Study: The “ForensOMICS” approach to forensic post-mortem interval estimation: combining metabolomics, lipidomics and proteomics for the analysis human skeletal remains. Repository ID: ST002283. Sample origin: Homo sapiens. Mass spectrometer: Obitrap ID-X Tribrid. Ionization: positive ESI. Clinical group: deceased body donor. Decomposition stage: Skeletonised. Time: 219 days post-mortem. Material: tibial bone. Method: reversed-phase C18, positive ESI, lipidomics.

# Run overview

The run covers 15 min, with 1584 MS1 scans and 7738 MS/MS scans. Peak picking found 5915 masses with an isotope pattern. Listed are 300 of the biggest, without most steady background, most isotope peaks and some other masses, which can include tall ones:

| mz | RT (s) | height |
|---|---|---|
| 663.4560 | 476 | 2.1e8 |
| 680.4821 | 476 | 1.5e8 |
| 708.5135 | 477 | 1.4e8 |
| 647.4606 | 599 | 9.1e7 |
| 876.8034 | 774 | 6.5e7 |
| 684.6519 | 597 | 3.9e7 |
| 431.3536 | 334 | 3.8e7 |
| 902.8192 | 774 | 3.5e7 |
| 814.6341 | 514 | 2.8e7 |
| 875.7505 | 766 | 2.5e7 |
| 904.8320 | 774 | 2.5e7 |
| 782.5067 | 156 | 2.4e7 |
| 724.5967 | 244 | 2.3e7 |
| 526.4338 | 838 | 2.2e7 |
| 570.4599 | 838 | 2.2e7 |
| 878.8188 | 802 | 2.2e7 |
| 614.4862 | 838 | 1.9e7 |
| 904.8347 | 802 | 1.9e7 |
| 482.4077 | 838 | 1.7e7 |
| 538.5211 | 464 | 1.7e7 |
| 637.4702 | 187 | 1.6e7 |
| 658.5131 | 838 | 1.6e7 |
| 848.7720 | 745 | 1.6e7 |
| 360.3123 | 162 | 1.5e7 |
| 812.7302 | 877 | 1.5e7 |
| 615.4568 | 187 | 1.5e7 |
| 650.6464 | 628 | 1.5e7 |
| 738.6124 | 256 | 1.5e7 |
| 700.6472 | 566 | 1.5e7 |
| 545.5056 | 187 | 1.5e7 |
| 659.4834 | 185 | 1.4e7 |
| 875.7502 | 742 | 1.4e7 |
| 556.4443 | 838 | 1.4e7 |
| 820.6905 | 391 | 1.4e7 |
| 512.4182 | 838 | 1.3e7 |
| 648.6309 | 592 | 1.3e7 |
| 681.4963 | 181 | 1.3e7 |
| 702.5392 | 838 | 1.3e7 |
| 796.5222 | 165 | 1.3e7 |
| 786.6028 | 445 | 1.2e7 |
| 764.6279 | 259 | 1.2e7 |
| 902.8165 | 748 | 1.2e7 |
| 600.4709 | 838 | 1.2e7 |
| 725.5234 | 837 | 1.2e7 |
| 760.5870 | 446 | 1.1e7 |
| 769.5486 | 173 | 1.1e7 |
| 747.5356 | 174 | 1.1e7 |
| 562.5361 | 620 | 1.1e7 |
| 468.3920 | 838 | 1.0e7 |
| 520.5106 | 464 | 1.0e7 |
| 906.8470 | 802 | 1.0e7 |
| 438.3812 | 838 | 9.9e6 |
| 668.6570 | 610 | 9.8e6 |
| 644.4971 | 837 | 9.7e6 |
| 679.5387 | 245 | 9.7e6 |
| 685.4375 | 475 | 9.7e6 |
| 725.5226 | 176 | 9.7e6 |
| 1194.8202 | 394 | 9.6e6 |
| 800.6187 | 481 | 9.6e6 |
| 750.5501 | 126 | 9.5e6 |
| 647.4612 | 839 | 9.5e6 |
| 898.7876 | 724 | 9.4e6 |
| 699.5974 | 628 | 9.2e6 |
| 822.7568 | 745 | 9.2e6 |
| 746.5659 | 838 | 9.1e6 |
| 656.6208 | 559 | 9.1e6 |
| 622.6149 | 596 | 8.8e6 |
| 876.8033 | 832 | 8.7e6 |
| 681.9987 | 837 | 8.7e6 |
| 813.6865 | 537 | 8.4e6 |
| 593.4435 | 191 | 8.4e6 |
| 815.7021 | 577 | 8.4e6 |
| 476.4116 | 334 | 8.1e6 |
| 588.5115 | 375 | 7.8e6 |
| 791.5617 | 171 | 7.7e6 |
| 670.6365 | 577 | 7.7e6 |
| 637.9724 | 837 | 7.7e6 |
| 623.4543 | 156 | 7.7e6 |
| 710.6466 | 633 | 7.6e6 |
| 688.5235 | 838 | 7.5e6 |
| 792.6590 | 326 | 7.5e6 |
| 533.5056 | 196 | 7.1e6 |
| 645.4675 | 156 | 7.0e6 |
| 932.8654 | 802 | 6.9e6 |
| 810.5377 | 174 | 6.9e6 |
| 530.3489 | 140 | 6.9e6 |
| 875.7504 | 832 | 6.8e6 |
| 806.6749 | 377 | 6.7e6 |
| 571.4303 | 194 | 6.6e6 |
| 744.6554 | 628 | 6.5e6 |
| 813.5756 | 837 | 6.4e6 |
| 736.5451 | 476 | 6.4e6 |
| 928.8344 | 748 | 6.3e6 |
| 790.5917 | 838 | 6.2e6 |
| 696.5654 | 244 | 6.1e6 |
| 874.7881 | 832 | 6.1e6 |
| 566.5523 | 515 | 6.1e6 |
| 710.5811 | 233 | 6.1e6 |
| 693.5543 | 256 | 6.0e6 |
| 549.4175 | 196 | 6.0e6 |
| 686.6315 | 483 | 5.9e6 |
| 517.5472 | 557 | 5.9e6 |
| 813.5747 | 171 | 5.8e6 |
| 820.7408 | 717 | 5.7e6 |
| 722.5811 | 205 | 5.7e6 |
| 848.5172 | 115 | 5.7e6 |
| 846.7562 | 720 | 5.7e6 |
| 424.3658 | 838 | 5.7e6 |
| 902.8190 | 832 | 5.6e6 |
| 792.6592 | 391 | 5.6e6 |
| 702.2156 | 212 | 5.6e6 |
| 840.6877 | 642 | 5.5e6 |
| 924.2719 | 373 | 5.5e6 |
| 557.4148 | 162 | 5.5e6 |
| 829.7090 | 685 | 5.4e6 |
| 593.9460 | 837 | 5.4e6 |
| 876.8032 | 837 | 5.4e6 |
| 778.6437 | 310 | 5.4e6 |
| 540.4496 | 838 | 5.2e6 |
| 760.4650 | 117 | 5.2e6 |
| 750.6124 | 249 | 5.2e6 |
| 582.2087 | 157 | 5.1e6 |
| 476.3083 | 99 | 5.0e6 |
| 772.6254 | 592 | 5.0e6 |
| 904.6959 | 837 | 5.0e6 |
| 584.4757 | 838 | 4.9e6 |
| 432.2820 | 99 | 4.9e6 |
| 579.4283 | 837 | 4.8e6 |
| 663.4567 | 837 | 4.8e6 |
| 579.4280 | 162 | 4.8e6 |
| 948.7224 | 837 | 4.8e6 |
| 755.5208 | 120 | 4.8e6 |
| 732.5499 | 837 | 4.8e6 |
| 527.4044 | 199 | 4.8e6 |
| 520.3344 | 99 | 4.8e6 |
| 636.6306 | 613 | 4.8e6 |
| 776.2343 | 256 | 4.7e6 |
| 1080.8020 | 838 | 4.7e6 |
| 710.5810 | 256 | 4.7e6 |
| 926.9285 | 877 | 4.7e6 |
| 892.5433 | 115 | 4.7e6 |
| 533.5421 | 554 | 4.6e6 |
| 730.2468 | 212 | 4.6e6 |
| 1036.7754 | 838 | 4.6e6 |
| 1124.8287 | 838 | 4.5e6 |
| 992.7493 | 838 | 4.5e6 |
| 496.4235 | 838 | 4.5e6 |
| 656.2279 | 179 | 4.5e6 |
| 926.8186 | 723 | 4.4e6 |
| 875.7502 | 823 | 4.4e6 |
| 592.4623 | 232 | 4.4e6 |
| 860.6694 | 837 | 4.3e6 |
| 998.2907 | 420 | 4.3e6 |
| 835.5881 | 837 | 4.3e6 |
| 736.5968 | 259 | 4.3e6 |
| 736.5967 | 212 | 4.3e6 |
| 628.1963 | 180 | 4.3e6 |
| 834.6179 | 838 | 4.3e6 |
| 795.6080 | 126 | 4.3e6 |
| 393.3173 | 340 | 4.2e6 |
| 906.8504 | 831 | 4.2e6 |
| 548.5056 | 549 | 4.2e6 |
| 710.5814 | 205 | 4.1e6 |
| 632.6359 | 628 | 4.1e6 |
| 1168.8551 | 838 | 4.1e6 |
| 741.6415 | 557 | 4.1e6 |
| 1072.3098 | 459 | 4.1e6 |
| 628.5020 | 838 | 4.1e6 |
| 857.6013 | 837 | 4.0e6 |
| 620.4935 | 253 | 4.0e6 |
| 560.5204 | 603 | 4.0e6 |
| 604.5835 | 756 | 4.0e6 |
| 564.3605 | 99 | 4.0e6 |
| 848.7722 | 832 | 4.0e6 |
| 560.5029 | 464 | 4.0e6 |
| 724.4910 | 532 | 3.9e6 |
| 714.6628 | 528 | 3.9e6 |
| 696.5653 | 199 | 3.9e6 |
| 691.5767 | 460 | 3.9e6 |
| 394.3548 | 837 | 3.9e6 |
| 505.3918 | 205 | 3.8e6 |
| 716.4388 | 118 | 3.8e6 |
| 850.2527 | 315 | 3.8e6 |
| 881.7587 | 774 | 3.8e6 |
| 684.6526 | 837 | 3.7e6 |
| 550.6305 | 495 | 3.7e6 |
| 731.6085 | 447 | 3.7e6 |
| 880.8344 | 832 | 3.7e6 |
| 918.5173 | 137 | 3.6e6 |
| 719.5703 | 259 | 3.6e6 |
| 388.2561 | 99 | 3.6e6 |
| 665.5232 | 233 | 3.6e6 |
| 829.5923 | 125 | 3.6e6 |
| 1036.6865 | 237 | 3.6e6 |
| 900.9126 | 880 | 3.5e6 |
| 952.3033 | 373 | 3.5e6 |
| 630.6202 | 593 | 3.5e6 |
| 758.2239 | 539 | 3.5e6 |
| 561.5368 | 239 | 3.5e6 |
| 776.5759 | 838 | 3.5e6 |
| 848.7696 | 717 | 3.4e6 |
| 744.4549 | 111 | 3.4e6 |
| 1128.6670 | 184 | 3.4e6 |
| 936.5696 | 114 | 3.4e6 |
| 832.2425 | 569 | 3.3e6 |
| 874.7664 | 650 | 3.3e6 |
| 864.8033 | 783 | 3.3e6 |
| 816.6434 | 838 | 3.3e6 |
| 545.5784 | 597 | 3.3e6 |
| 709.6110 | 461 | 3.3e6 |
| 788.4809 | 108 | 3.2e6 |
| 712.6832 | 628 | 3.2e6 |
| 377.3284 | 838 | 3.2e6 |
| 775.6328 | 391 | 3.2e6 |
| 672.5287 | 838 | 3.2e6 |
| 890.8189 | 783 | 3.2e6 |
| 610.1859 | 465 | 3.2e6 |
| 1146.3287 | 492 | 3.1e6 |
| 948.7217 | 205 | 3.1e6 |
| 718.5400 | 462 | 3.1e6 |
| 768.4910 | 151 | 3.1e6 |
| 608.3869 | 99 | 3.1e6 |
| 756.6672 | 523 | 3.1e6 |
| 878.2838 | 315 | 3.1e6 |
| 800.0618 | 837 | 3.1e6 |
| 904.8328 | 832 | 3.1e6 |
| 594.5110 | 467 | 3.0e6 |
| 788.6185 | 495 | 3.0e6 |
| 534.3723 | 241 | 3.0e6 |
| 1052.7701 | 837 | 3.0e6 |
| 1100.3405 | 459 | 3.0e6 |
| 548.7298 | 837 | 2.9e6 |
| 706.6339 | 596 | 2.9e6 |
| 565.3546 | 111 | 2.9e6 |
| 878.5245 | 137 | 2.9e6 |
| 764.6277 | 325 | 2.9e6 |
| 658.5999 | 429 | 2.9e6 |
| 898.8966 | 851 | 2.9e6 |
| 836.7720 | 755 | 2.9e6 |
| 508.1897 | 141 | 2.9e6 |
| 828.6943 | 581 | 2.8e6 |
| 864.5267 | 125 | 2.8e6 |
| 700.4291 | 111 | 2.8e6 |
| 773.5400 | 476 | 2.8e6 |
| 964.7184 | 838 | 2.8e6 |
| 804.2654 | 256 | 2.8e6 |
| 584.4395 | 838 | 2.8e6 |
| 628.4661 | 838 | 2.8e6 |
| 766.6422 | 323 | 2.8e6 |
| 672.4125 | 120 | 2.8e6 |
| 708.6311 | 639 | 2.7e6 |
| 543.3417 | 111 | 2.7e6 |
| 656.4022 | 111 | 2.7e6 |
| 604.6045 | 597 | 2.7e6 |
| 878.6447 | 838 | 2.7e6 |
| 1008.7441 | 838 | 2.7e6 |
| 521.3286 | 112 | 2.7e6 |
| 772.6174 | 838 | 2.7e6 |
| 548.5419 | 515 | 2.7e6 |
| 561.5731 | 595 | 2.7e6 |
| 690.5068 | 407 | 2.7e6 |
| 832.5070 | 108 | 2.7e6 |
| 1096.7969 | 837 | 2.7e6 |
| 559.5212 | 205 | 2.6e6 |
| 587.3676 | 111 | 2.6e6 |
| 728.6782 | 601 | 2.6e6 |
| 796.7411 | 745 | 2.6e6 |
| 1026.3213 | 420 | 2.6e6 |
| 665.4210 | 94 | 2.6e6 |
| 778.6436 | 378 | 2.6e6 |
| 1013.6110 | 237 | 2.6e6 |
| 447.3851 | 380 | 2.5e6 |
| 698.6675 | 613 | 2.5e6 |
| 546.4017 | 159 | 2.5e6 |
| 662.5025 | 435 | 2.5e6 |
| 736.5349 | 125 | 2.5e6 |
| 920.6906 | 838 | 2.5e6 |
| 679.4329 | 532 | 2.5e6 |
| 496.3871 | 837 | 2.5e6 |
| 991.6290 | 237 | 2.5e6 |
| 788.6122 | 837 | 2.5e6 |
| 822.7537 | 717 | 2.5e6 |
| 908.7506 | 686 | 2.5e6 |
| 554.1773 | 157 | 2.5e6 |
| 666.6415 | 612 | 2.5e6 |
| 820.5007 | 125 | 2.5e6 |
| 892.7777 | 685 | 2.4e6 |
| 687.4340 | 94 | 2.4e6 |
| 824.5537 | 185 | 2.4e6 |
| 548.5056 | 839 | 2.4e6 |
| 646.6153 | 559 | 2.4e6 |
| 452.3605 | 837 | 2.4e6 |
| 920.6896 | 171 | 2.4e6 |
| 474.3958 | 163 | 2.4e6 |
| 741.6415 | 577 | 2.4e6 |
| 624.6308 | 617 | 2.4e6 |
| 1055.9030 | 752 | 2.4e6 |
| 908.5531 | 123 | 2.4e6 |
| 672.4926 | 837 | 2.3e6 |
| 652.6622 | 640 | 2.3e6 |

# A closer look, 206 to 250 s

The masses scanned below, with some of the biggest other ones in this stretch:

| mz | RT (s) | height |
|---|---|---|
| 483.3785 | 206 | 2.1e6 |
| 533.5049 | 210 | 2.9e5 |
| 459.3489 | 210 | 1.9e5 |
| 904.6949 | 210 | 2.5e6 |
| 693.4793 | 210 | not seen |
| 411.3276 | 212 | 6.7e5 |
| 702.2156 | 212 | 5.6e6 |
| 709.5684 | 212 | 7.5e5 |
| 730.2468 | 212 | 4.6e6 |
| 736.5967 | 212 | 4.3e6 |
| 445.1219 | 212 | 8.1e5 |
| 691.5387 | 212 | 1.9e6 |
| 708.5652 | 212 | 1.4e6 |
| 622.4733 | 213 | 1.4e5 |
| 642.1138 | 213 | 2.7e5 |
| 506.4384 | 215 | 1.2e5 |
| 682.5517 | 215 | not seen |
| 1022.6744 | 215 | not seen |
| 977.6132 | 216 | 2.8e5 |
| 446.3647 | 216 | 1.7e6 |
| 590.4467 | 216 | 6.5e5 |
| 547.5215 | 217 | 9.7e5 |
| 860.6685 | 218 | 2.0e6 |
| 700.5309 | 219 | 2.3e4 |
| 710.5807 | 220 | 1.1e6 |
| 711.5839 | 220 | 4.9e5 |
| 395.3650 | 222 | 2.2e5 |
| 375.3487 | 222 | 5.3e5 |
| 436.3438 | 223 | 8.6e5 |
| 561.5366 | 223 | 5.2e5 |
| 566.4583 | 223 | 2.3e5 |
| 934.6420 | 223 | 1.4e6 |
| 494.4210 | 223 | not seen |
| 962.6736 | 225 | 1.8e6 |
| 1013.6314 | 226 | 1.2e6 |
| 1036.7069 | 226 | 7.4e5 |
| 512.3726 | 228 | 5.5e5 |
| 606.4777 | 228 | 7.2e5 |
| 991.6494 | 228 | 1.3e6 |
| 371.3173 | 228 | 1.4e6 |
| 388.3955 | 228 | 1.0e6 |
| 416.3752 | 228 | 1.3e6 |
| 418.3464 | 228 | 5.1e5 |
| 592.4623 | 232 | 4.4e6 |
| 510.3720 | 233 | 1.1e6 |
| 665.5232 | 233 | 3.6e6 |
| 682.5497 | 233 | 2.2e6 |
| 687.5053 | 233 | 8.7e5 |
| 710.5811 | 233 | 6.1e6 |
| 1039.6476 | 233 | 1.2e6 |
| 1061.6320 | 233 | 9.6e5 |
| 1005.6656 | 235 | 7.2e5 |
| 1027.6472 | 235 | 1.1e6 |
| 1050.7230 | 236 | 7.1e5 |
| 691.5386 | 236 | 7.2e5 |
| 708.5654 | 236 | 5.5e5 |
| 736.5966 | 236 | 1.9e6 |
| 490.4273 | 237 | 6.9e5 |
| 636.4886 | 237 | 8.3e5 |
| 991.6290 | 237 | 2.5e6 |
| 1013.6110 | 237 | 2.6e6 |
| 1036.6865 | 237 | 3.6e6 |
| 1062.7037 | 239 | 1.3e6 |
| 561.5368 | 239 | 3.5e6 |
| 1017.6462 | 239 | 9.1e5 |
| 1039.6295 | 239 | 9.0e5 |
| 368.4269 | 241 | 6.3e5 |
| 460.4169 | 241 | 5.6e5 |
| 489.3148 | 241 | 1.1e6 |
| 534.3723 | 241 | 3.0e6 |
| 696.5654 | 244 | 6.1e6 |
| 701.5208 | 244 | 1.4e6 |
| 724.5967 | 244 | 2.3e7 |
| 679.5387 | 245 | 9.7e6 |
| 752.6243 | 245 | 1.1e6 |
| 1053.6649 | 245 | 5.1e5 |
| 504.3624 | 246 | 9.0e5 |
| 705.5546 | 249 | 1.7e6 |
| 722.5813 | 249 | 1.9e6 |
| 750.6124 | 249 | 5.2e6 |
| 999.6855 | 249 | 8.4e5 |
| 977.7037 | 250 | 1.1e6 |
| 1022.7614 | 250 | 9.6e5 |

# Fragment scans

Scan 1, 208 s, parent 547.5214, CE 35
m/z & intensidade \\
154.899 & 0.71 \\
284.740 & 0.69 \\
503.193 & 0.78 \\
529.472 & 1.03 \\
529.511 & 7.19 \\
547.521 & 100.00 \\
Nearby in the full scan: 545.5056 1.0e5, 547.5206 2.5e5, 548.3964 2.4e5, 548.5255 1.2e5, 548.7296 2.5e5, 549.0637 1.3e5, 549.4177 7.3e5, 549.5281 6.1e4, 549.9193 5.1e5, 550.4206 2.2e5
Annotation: Tentative composition C35H67N2O2+.
Structure candidates for C35H66N2O2 [M+H]+, most likely first: 4-[5-(1-hydroxyhexadecyl)-1H-imidazol-2-yl]hexadecanal, CCCCCCCCCCCCCCCC(O)c1cnc(C(CCC=O)CCCCCCCCCCCC)[nH]1 (0.12); not listed (0.88)
Peaks: m/z 529.511 C35H65N2O+ (H2O lost); m/z 547.521 C35H67N2O2+ precursor

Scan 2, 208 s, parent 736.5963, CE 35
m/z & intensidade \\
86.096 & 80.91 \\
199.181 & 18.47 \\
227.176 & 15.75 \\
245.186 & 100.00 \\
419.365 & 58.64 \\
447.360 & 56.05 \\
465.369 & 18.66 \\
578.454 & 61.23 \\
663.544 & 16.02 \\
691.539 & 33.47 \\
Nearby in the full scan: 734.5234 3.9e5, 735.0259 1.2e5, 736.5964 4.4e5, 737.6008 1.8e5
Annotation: Losses from the precursor: C2H7N to 691.539. By mass alone: 86.096 C5H12N+. Possible markers: 86.096 (leucine or isoleucine immonium). No confident formula. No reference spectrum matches.

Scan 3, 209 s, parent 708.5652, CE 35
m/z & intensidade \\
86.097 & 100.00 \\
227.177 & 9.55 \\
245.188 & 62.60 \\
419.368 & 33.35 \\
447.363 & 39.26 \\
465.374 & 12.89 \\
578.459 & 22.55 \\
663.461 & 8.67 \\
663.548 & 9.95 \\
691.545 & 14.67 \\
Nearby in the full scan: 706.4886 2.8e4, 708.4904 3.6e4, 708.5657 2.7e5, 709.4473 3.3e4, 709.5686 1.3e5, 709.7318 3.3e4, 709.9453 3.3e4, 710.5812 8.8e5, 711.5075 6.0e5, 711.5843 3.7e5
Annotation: Tentative composition C39H74N5O6+. Another ion of the same compound would help confirm this.
Peaks: m/z 86.097 C5H12N+; m/z 245.188 C15H23N3+•

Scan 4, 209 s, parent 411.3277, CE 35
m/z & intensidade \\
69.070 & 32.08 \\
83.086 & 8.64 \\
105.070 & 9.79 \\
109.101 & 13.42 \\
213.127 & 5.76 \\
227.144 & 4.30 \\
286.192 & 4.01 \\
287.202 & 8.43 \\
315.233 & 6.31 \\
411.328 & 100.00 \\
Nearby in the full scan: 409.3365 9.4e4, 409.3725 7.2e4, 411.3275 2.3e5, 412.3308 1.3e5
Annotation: Tentative formulas, best first: C28H43O2+ 0.67. Under C28H43O2+: peaks explained: 315.233 C21H31O2+, 287.202 C19H27O2+, 227.144 C16H19O+, 213.127 C15H17O+, 109.101 C8H13+, 105.070 C8H9+, 83.086 C6H11+, 69.070 C5H9+. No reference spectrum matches.

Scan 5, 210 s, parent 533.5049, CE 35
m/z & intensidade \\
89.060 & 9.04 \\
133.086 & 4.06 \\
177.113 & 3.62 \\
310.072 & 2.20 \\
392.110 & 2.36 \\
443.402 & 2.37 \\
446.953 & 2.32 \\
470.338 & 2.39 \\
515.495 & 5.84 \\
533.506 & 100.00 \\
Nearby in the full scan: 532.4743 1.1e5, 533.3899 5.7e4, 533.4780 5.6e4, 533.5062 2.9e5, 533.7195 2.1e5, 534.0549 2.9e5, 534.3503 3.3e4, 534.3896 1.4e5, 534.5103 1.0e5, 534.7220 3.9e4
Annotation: By mass alone: 89.060 C4H9O2+. Possible markers: 89.060 (polyethylene glycol unit). No confident formula. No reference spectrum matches. The spectrum may be mixed.

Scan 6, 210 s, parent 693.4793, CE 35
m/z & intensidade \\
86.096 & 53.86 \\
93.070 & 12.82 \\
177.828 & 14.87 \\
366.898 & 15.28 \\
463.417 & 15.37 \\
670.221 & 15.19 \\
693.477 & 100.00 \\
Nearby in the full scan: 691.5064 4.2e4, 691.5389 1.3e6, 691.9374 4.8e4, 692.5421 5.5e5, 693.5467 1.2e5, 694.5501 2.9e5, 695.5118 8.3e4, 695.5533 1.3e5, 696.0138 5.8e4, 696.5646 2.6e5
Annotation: By mass alone: 93.070 C7H9+, 86.096 C5H12N+. Possible markers: 86.096 (leucine or isoleucine immonium). No confident formula. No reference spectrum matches.

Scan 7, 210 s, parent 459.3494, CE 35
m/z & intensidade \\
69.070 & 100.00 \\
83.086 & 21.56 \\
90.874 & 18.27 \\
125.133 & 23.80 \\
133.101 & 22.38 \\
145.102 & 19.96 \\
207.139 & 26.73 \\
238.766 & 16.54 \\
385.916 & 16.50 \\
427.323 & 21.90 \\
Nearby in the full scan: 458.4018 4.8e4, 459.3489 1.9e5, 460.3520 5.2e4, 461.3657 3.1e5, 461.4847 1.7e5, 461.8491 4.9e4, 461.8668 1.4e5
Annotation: Losses from the precursor: CH4O to 427.323. By mass alone: 145.102 C11H13+, 125.133 C9H17+, 83.086 C6H11+, 69.070 C5H9+. Tentative formulas, best first: C29H47O4+ 0.37. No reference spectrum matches.

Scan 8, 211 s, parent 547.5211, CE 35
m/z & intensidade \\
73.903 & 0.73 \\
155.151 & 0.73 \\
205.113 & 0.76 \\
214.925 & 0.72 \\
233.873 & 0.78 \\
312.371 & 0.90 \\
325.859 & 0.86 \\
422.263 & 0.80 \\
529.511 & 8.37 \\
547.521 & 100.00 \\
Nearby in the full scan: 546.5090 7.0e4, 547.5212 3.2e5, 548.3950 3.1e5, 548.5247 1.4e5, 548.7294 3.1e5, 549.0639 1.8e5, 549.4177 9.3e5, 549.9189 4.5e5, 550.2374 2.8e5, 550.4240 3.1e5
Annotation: Reads as inorganic or metal-containing ion.

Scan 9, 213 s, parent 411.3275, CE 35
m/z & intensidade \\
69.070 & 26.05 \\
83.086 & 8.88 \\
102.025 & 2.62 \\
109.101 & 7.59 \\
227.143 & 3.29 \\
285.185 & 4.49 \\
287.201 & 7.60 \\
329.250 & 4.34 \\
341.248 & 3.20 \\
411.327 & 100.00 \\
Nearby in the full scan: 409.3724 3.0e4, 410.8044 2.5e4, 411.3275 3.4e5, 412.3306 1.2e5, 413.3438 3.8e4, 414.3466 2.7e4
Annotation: Tentative formulas, best first: C28H43O2+ 0.56. Under C28H43O2+: peaks explained: 341.248 C23H33O2+, 287.201 C19H27O2+, 285.185 C19H25O2+, 227.143 C16H19O+, 109.101 C8H13+, 83.086 C6H11+, 69.070 C5H9+. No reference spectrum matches.

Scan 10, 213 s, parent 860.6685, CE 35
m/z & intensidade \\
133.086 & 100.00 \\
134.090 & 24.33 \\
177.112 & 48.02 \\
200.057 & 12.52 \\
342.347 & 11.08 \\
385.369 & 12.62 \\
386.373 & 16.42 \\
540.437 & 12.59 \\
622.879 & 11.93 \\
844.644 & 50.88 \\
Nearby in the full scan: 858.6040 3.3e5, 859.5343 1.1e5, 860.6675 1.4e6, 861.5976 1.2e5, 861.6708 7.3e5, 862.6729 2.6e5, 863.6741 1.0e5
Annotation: Tentatively CCCCCCCCCCCCCCCCCCOCCOCCOCCOCCOCCOCCOCCOCCOCCOCCOCCOCCOCCO or a related isomer (C44H90O14, [M+NH4]+).
Peaks: m/z 177.112 C8H17O4+; m/z 385.369 C24H49O3+

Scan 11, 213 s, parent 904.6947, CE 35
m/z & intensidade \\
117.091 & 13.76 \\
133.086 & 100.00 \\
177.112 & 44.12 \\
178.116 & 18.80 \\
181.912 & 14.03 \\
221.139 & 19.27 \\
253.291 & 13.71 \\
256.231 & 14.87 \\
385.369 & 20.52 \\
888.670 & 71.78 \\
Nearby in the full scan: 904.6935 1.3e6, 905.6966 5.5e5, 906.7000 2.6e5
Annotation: Tentatively CCCCCCCCCCCCCCCCCCOCCOCCOCCOCCOCCOCCOCCOCCOCCOCCOCCOCCOCCOCCO or a related isomer (C46H94O15, [M+NH4]+).
Peaks: m/z 117.091 C6H13O2+; m/z 177.112 C8H17O4+; m/z 221.139 C10H21O5+; m/z 385.369 C24H49O3+

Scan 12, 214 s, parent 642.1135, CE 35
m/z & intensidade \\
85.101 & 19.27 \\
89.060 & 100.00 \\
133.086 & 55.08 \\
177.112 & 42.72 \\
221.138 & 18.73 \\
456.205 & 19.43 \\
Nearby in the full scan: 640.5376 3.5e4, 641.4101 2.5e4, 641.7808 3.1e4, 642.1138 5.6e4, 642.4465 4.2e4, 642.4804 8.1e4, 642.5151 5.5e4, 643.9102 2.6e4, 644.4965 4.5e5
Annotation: By mass alone: 89.060 C4H9O2+, 85.101 C6H13+. Possible markers: 89.060 (polyethylene glycol unit). No confident formula. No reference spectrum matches. The spectrum may be mixed.

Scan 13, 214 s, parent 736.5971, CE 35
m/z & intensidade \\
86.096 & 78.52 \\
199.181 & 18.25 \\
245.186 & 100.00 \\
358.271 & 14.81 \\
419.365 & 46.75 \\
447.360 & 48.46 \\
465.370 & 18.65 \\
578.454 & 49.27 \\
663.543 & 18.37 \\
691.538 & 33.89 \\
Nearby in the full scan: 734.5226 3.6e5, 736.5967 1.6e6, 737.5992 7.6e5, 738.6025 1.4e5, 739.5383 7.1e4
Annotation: Losses from the precursor: C2H7N to 691.538. By mass alone: 86.096 C5H12N+. Possible markers: 86.096 (leucine or isoleucine immonium). No confident formula. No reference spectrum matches.

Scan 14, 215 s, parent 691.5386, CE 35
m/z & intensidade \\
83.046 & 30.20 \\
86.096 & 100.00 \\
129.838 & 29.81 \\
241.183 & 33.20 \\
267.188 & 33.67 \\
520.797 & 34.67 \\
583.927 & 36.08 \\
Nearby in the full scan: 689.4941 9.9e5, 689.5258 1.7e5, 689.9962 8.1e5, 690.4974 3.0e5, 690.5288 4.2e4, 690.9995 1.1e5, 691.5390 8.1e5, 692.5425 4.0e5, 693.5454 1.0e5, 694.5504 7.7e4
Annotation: Tentative composition C39H71N4O6+. A better scan would help confirm this.

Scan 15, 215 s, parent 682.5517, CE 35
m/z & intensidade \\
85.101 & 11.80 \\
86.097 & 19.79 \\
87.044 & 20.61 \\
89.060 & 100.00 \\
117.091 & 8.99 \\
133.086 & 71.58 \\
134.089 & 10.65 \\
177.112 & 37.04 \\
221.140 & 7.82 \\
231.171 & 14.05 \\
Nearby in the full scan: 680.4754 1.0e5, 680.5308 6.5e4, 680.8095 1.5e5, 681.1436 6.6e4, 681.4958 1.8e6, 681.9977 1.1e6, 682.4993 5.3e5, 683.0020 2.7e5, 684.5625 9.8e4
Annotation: Ion C37H72N5O6+, likely [M+NH4]+ of C37H68N4O6; structure open. A better scan would help confirm this.
Peaks: m/z 85.101 C6H13+; m/z 86.097 C5H12N+; m/z 87.044 C4H7O2+; m/z 117.091 C6H13O2+; m/z 231.171 C11H23N2O3+

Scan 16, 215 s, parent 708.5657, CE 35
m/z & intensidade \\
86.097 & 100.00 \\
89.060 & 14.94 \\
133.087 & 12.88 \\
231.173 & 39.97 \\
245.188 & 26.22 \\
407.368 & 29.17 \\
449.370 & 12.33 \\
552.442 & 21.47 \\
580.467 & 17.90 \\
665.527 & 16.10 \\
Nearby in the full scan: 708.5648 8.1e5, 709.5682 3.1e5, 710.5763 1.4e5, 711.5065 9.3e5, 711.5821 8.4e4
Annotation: Tentative composition C39H74N5O6+. Another ion of the same compound would help confirm this.
Peaks: m/z 86.097 C5H12N+; m/z 231.173 C14H21N3+•; m/z 245.188 C15H23N3+•; m/z 449.370 C22H49N4O5+; m/z 552.442 C36H58NO3+; m/z 580.467 C33H62N3O5+

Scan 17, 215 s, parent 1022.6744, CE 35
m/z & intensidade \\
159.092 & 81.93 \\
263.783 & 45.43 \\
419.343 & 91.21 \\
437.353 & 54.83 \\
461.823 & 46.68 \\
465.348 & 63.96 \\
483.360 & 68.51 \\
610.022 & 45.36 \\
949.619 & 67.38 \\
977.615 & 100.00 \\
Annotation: Losses from the precursor: C2H7N to 977.615. By mass alone: 159.092 C10H11N2+. Possible markers: 159.092 (tryptophan immonium). No confident formula. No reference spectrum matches.

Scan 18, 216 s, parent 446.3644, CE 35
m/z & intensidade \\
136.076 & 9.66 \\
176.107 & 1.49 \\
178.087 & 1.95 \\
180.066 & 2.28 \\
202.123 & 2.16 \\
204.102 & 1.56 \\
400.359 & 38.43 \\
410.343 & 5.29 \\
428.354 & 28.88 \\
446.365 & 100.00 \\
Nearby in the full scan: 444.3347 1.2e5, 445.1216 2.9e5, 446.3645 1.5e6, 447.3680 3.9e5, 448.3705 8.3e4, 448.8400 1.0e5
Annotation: C28H48NO3+ fits the precursor's mass; [M+H]+ of C28H47NO3. Structure not assigned.
Peaks: m/z 136.076 C8H10NO+; m/z 178.087 C10H12NO2+; m/z 180.066 C9H10NO3+; m/z 202.123 C13H16NO+; m/z 204.102 C12H14NO2+; m/z 400.359 C27H46NO+ (CH2O2 lost); m/z 410.343 C28H44NO+ (2 H2O lost); m/z 428.354 C28H46NO2+ (H2O lost); m/z 446.365 C28H48NO3+ precursor

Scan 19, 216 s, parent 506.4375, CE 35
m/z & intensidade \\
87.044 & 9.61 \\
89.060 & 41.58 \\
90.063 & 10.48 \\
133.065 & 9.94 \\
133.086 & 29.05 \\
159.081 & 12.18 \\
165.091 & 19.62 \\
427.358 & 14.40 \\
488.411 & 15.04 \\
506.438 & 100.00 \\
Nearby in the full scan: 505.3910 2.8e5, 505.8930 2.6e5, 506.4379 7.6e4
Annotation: By mass alone: 89.060 C4H9O2+, 87.044 C4H7O2+. Possible markers: 89.060 (polyethylene glycol unit). No confident formula. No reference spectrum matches. The spectrum may be mixed.

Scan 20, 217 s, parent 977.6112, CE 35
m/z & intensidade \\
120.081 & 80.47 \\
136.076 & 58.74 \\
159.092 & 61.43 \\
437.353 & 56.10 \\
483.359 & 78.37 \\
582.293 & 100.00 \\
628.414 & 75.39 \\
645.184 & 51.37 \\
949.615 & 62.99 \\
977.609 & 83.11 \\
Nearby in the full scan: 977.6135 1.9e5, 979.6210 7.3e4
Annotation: Losses from the precursor: CO to 949.615. By mass alone: 159.092 C10H11N2+, 136.076 C8H10NO+, 120.081 C8H10N+. Possible markers: 159.092 (tryptophan immonium), 136.076 (tyrosine immonium), 120.081 (phenylalanine immonium). No confident formula. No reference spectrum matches.

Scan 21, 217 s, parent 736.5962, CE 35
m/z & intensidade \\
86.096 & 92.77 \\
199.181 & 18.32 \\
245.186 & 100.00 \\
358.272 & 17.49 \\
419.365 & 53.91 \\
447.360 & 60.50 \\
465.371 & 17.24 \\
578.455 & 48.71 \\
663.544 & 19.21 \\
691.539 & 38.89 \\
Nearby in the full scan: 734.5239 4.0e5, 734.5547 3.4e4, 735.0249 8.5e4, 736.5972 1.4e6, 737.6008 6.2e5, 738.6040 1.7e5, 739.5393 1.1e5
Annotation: Losses from the precursor: C2H7N to 691.539. By mass alone: 86.096 C5H12N+. Possible markers: 86.096 (leucine or isoleucine immonium). No confident formula. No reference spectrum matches.

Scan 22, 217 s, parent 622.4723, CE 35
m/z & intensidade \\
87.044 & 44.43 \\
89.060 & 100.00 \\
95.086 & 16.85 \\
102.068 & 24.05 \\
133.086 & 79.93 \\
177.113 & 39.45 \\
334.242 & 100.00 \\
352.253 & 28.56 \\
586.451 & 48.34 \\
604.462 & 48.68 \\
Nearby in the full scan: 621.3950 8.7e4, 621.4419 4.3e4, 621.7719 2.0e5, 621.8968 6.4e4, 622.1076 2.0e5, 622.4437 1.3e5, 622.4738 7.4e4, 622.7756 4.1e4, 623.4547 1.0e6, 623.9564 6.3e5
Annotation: Losses from the precursor: H2O to 604.462, 2 H2O to 586.451. By mass alone: 95.086 C7H11+, 89.060 C4H9O2+, 87.044 C4H7O2+. Possible markers: 89.060 (polyethylene glycol unit). No confident formula. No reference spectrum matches. The spectrum may be mixed.

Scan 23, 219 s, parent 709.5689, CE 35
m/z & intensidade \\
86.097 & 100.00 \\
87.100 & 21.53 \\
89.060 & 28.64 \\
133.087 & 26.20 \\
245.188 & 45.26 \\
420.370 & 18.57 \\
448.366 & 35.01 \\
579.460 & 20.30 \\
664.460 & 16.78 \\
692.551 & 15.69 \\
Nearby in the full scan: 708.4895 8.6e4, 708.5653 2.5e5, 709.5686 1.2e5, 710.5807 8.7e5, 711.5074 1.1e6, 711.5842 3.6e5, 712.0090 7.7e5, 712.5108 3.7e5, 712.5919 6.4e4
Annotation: By mass alone: 86.097 C5H12N+. Possible markers: 86.097 (leucine or isoleucine immonium). No confident formula. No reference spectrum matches.

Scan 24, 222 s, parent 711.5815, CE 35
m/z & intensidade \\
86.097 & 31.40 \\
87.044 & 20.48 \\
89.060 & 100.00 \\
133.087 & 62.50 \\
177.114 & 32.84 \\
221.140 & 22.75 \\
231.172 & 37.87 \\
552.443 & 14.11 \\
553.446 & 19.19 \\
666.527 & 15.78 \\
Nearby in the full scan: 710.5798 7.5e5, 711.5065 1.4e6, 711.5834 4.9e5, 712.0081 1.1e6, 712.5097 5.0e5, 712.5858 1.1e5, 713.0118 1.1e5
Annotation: By mass alone: 89.060 C4H9O2+, 87.044 C4H7O2+, 86.097 C5H12N+. Possible markers: 89.060 (polyethylene glycol unit), 86.097 (leucine or isoleucine immonium). No confident formula. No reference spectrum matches. The spectrum may be mixed.

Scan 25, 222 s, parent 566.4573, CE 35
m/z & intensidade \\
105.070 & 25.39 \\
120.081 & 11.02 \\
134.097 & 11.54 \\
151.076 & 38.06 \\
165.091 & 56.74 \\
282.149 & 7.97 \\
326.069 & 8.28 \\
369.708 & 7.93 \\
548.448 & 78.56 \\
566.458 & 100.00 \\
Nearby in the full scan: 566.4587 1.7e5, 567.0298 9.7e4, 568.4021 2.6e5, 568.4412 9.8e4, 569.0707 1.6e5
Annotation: Tentative composition C37H60NO3+.
Peaks: m/z 105.070 C8H9+; m/z 120.081 C8H10N+; m/z 134.097 C9H12N+; m/z 151.076 C9H11O2+; m/z 165.091 C10H13O2+; m/z 282.149 C18H20NO2+; m/z 548.448 C37H58NO2+ (H2O lost); m/z 566.458 C37H60NO3+ precursor

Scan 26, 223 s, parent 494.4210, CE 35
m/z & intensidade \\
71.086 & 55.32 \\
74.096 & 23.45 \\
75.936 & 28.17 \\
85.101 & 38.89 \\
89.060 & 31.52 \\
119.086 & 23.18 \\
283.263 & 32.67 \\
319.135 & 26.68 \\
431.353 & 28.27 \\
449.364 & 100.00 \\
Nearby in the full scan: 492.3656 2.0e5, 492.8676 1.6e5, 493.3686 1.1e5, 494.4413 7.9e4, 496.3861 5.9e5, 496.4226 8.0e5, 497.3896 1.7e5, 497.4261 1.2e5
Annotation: Tentative composition C30H56NO4+.
Peaks: m/z 71.086 C5H11+; m/z 74.096 C4H12N+; m/z 85.101 C6H13+; m/z 119.086 C9H11+; m/z 283.263 C18H35O2+; m/z 431.353 C28H47O3+; m/z 449.364 C28H49O4+ (C2H7N lost)

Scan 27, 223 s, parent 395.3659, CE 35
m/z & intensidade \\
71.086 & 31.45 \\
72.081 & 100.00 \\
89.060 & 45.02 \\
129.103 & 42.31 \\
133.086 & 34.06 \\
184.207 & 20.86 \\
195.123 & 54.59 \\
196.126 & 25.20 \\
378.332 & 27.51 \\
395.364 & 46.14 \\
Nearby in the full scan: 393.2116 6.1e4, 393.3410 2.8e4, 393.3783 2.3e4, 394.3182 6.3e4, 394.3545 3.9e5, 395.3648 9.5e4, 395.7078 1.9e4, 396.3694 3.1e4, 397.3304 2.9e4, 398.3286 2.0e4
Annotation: By mass alone: 129.103 C6H13N2O+, 89.060 C4H9O2+, 72.081 C4H10N+, 71.086 C5H11+. Possible markers: 89.060 (polyethylene glycol unit). No confident formula. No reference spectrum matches.

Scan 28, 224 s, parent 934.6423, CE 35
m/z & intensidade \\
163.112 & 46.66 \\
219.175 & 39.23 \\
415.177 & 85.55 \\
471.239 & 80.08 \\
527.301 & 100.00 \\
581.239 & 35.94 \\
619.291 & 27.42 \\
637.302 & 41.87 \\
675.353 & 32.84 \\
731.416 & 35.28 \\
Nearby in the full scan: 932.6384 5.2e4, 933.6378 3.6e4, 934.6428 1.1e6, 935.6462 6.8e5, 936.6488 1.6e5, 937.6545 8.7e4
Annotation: Tentatively CC(C)(C)c1cc(CCC(=O)OCC(CO)(COC(=O)CCc2cc(C(C)(C)C)c(O)c(C(C)(C)C)c2)COC(=O)CCc2cc(C(C)(C)C)c(O)c(C(C)(C)C)c2)cc(C(C)(C)C)c1O (C56H84O10, [M+NH4]+).
Structure candidates for C56H84O10 [M+NH4]+, most likely first: CC(C)(C)c1cc(CCC(=O)OCC(CO)(COC(=O)CCc2cc(C(C)(C)C)c(O)c(C(C)(C)C)c2)COC(=O)CCc2cc(C(C)(C)C)c(O)c(C(C)(C)C)c2)cc(C(C)(C)C)c1O (0.53); not listed (0.47)
Peaks: m/z 163.112 C11H15O+; m/z 219.175 C15H23O+; m/z 415.177 C23H27O7+; m/z 471.239 C27H35O7+; m/z 527.301 C31H43O7+; m/z 581.239 C32H37O10+; m/z 637.302 C36H45O10+

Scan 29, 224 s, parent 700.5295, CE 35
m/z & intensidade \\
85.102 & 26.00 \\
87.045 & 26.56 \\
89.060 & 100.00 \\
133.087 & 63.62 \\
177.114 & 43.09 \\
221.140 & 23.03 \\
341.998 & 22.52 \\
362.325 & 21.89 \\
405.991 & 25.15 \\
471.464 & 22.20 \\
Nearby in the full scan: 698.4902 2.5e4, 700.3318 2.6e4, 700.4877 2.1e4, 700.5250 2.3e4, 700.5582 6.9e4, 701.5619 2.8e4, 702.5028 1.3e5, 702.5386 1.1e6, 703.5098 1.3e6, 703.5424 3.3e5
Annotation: Tentative composition C39H72NO9+. What was isolated is the M+2 isotope of that ion. The spectrum may be mixed.

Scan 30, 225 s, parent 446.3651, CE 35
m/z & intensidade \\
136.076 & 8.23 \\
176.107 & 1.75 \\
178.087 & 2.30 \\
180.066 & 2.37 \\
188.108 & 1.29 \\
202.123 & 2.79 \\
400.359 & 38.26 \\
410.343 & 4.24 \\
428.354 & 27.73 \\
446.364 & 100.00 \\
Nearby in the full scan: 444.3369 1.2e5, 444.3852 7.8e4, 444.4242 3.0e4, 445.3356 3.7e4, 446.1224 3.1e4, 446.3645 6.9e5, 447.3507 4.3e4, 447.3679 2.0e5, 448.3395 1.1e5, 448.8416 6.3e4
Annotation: Ion C28H48NO3+; neutral C28H47NO3, RDBE 6; structure open.
Peaks: m/z 136.076 C8H10NO+; m/z 176.107 C11H14NO+; m/z 178.087 C10H12NO2+; m/z 180.066 C9H10NO3+; m/z 202.123 C13H16NO+; m/z 400.359 C27H46NO+ (CH2O2 lost); m/z 410.343 C28H44NO+ (2 H2O lost); m/z 428.354 C28H46NO2+ (H2O lost); m/z 446.364 C28H48NO3+ precursor

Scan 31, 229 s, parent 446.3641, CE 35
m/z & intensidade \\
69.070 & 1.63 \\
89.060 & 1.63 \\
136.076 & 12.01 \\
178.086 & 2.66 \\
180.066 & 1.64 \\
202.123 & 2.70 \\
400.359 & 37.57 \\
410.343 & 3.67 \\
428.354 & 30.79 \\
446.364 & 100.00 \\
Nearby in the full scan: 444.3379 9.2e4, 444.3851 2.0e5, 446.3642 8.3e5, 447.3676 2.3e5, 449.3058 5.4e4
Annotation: C28H48NO3+ fits the precursor's mass; [M+H]+ of C28H47NO3. Structure not assigned.
Peaks: m/z 69.070 C5H9+; m/z 136.076 C8H10NO+; m/z 178.086 C10H12NO2+; m/z 180.066 C9H10NO3+; m/z 202.123 C13H16NO+; m/z 400.359 C27H46NO+ (CH2O2 lost); m/z 410.343 C28H44NO+ (2 H2O lost); m/z 428.354 C28H46NO2+ (H2O lost); m/z 446.364 C28H48NO3+ precursor

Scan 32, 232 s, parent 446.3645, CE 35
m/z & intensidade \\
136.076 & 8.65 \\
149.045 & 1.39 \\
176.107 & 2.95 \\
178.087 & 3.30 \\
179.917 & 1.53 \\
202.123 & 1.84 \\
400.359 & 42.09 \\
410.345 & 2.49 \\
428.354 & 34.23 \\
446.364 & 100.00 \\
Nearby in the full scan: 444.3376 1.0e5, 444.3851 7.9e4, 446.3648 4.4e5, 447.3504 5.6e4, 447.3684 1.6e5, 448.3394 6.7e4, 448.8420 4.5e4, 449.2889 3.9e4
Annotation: Composition C28H48NO3+; not identified further. A better scan would help confirm this.
Peaks: m/z 136.076 C8H10NO+; m/z 176.107 C11H14NO+; m/z 178.087 C10H12NO2+; m/z 202.123 C13H16NO+; m/z 400.359 C27H46NO+ (CH2O2 lost); m/z 428.354 C28H46NO2+ (H2O lost); m/z 446.364 C28H48NO3+ precursor

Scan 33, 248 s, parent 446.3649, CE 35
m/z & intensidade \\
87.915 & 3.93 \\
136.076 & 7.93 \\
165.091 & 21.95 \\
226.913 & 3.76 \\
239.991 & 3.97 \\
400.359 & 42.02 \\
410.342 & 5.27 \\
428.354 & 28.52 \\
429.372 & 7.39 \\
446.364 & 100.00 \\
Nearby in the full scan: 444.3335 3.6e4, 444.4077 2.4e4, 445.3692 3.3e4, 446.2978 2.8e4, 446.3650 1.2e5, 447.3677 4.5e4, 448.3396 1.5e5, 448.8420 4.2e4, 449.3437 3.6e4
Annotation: Composition C28H48NO3+; not identified further.
Peaks: m/z 136.076 C8H10NO+; m/z 165.091 C10H13O2+; m/z 400.359 C27H46NO+ (CH2O2 lost); m/z 410.342 C28H44NO+ (2 H2O lost); m/z 428.354 C28H46NO2+ (H2O lost); m/z 446.364 C28H48NO3+ precursor

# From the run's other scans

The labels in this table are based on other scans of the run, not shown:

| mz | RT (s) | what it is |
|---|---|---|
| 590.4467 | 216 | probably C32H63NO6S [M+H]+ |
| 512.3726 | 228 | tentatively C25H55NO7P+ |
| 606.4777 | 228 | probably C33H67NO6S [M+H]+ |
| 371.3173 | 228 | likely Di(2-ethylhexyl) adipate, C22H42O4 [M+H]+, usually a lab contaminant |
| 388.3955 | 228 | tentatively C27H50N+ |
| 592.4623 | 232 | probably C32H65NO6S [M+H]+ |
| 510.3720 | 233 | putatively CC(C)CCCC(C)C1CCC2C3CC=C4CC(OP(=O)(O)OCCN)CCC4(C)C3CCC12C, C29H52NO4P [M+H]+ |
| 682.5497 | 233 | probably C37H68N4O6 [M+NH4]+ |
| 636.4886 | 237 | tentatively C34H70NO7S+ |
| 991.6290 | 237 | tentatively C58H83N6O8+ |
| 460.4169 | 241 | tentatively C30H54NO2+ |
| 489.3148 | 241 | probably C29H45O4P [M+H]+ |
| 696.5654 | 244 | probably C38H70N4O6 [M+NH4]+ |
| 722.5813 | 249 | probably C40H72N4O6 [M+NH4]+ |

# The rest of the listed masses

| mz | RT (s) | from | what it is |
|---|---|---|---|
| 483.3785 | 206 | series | likely a PEG-type polymer or detergent, one of a series with steps of C2H4O |
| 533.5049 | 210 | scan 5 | not assigned |
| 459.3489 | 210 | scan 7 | not assigned |
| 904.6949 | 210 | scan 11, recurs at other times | tentatively CCCCCCCCCCCCCCCCCCOCCOCCOCCOCCOCCOCCOCCOCCOCCOCCOCCOCCOCCOCCO or an isomer, C46H94O15 [M+NH4]+, usually a lab contaminant (perhaps background, or a peak's tail) |
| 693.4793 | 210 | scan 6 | not assigned |
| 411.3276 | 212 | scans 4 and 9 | not assigned |
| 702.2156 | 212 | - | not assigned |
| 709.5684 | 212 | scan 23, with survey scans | probably an isotope peak of 708.5652 |
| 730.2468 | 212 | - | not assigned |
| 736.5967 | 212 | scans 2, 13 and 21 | not assigned |
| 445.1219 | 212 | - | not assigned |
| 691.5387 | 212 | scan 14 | tentatively C39H71N4O6+ |
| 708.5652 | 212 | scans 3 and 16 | tentatively C39H74N5O6+ |
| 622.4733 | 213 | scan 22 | not assigned |
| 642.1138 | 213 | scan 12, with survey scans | probably an isotope peak of 641.7795 |
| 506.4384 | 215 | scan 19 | not assigned |
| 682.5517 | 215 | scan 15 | probably C37H68N4O6 [M+NH4]+ (not in the survey scan, so doubtful) |
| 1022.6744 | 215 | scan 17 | not assigned |
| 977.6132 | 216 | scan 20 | not assigned |
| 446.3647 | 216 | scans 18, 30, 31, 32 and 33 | probably C28H47NO3 [M+H]+ |
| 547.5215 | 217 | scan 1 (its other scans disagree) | tentatively C35H67N2O2+ |
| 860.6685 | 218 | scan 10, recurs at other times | tentatively CCCCCCCCCCCCCCCCCCOCCOCCOCCOCCOCCOCCOCCOCCOCCOCCOCCOCCOCCO or an isomer, C44H90O14 [M+NH4]+, usually a lab contaminant (perhaps background, or a peak's tail) |
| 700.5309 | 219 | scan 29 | perhaps an isotope peak of C39H72NO9+ |
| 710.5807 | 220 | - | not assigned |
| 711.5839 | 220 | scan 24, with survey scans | probably an isotope peak of 710.5807 |
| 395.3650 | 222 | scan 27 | not assigned |
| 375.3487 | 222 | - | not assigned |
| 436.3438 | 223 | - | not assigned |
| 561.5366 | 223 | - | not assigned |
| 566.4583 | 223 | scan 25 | tentatively C37H60NO3+ |
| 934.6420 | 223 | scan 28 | tentatively CC(C)(C)c1cc(CCC(=O)OCC(CO)(COC(=O)CCc2cc(C(C)(C)C)c(O)c(C(C)(C)C)c2)COC(=O)CCc2cc(C(C)(C)C)c(O)c(C(C)(C)C)c2)cc(C(C)(C)C)c1O, C56H84O10 [M+NH4]+, usually a lab contaminant |
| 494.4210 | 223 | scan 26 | tentatively C30H56NO4+ (not in the survey scan, so doubtful) |
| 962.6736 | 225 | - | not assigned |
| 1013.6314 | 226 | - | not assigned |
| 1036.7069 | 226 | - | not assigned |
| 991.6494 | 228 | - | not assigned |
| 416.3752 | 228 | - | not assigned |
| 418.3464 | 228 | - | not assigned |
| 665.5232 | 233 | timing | probably [M+H]+ of the molecule that gives 682.5497 (C37H68N4O6) |
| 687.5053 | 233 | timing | probably [M+Na]+ of the molecule that gives 682.5497 (C37H68N4O6) |
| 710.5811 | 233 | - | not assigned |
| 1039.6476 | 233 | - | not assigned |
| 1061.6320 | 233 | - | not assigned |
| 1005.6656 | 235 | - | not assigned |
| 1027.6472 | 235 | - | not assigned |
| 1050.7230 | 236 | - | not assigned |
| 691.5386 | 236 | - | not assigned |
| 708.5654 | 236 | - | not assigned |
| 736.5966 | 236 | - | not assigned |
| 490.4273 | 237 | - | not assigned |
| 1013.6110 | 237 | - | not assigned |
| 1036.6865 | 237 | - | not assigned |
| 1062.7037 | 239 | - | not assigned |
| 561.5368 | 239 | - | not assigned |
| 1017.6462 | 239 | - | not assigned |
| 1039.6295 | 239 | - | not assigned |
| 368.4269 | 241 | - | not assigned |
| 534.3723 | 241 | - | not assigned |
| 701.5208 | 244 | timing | probably [M+Na]+ of the molecule that gives 696.5654 (C38H70N4O6) |
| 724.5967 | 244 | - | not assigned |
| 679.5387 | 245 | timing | probably [M+H]+ of the molecule that gives 696.5654 (C38H70N4O6) |
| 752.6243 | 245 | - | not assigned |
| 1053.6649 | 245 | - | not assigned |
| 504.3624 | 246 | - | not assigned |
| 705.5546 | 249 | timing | probably [M+H]+ of the molecule that gives 722.5813 (C40H72N4O6) |
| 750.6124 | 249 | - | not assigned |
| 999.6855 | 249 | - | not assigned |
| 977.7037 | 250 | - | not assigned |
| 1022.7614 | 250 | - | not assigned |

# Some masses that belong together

- At 233 s, 3 masses probably come from one molecule, C37H68N4O6: 682.5497 [M+NH4]+, 665.5232 [M+H]+ and 687.5053 [M+Na]+.
- At 244 s, 3 masses probably come from one molecule, C38H70N4O6: 696.5654 [M+NH4]+, 679.5387 [M+H]+ and 701.5208 [M+Na]+.
- At 249 s, 2 masses probably come from one molecule, C40H72N4O6: 722.5813 [M+NH4]+ and 705.5546 [M+H]+.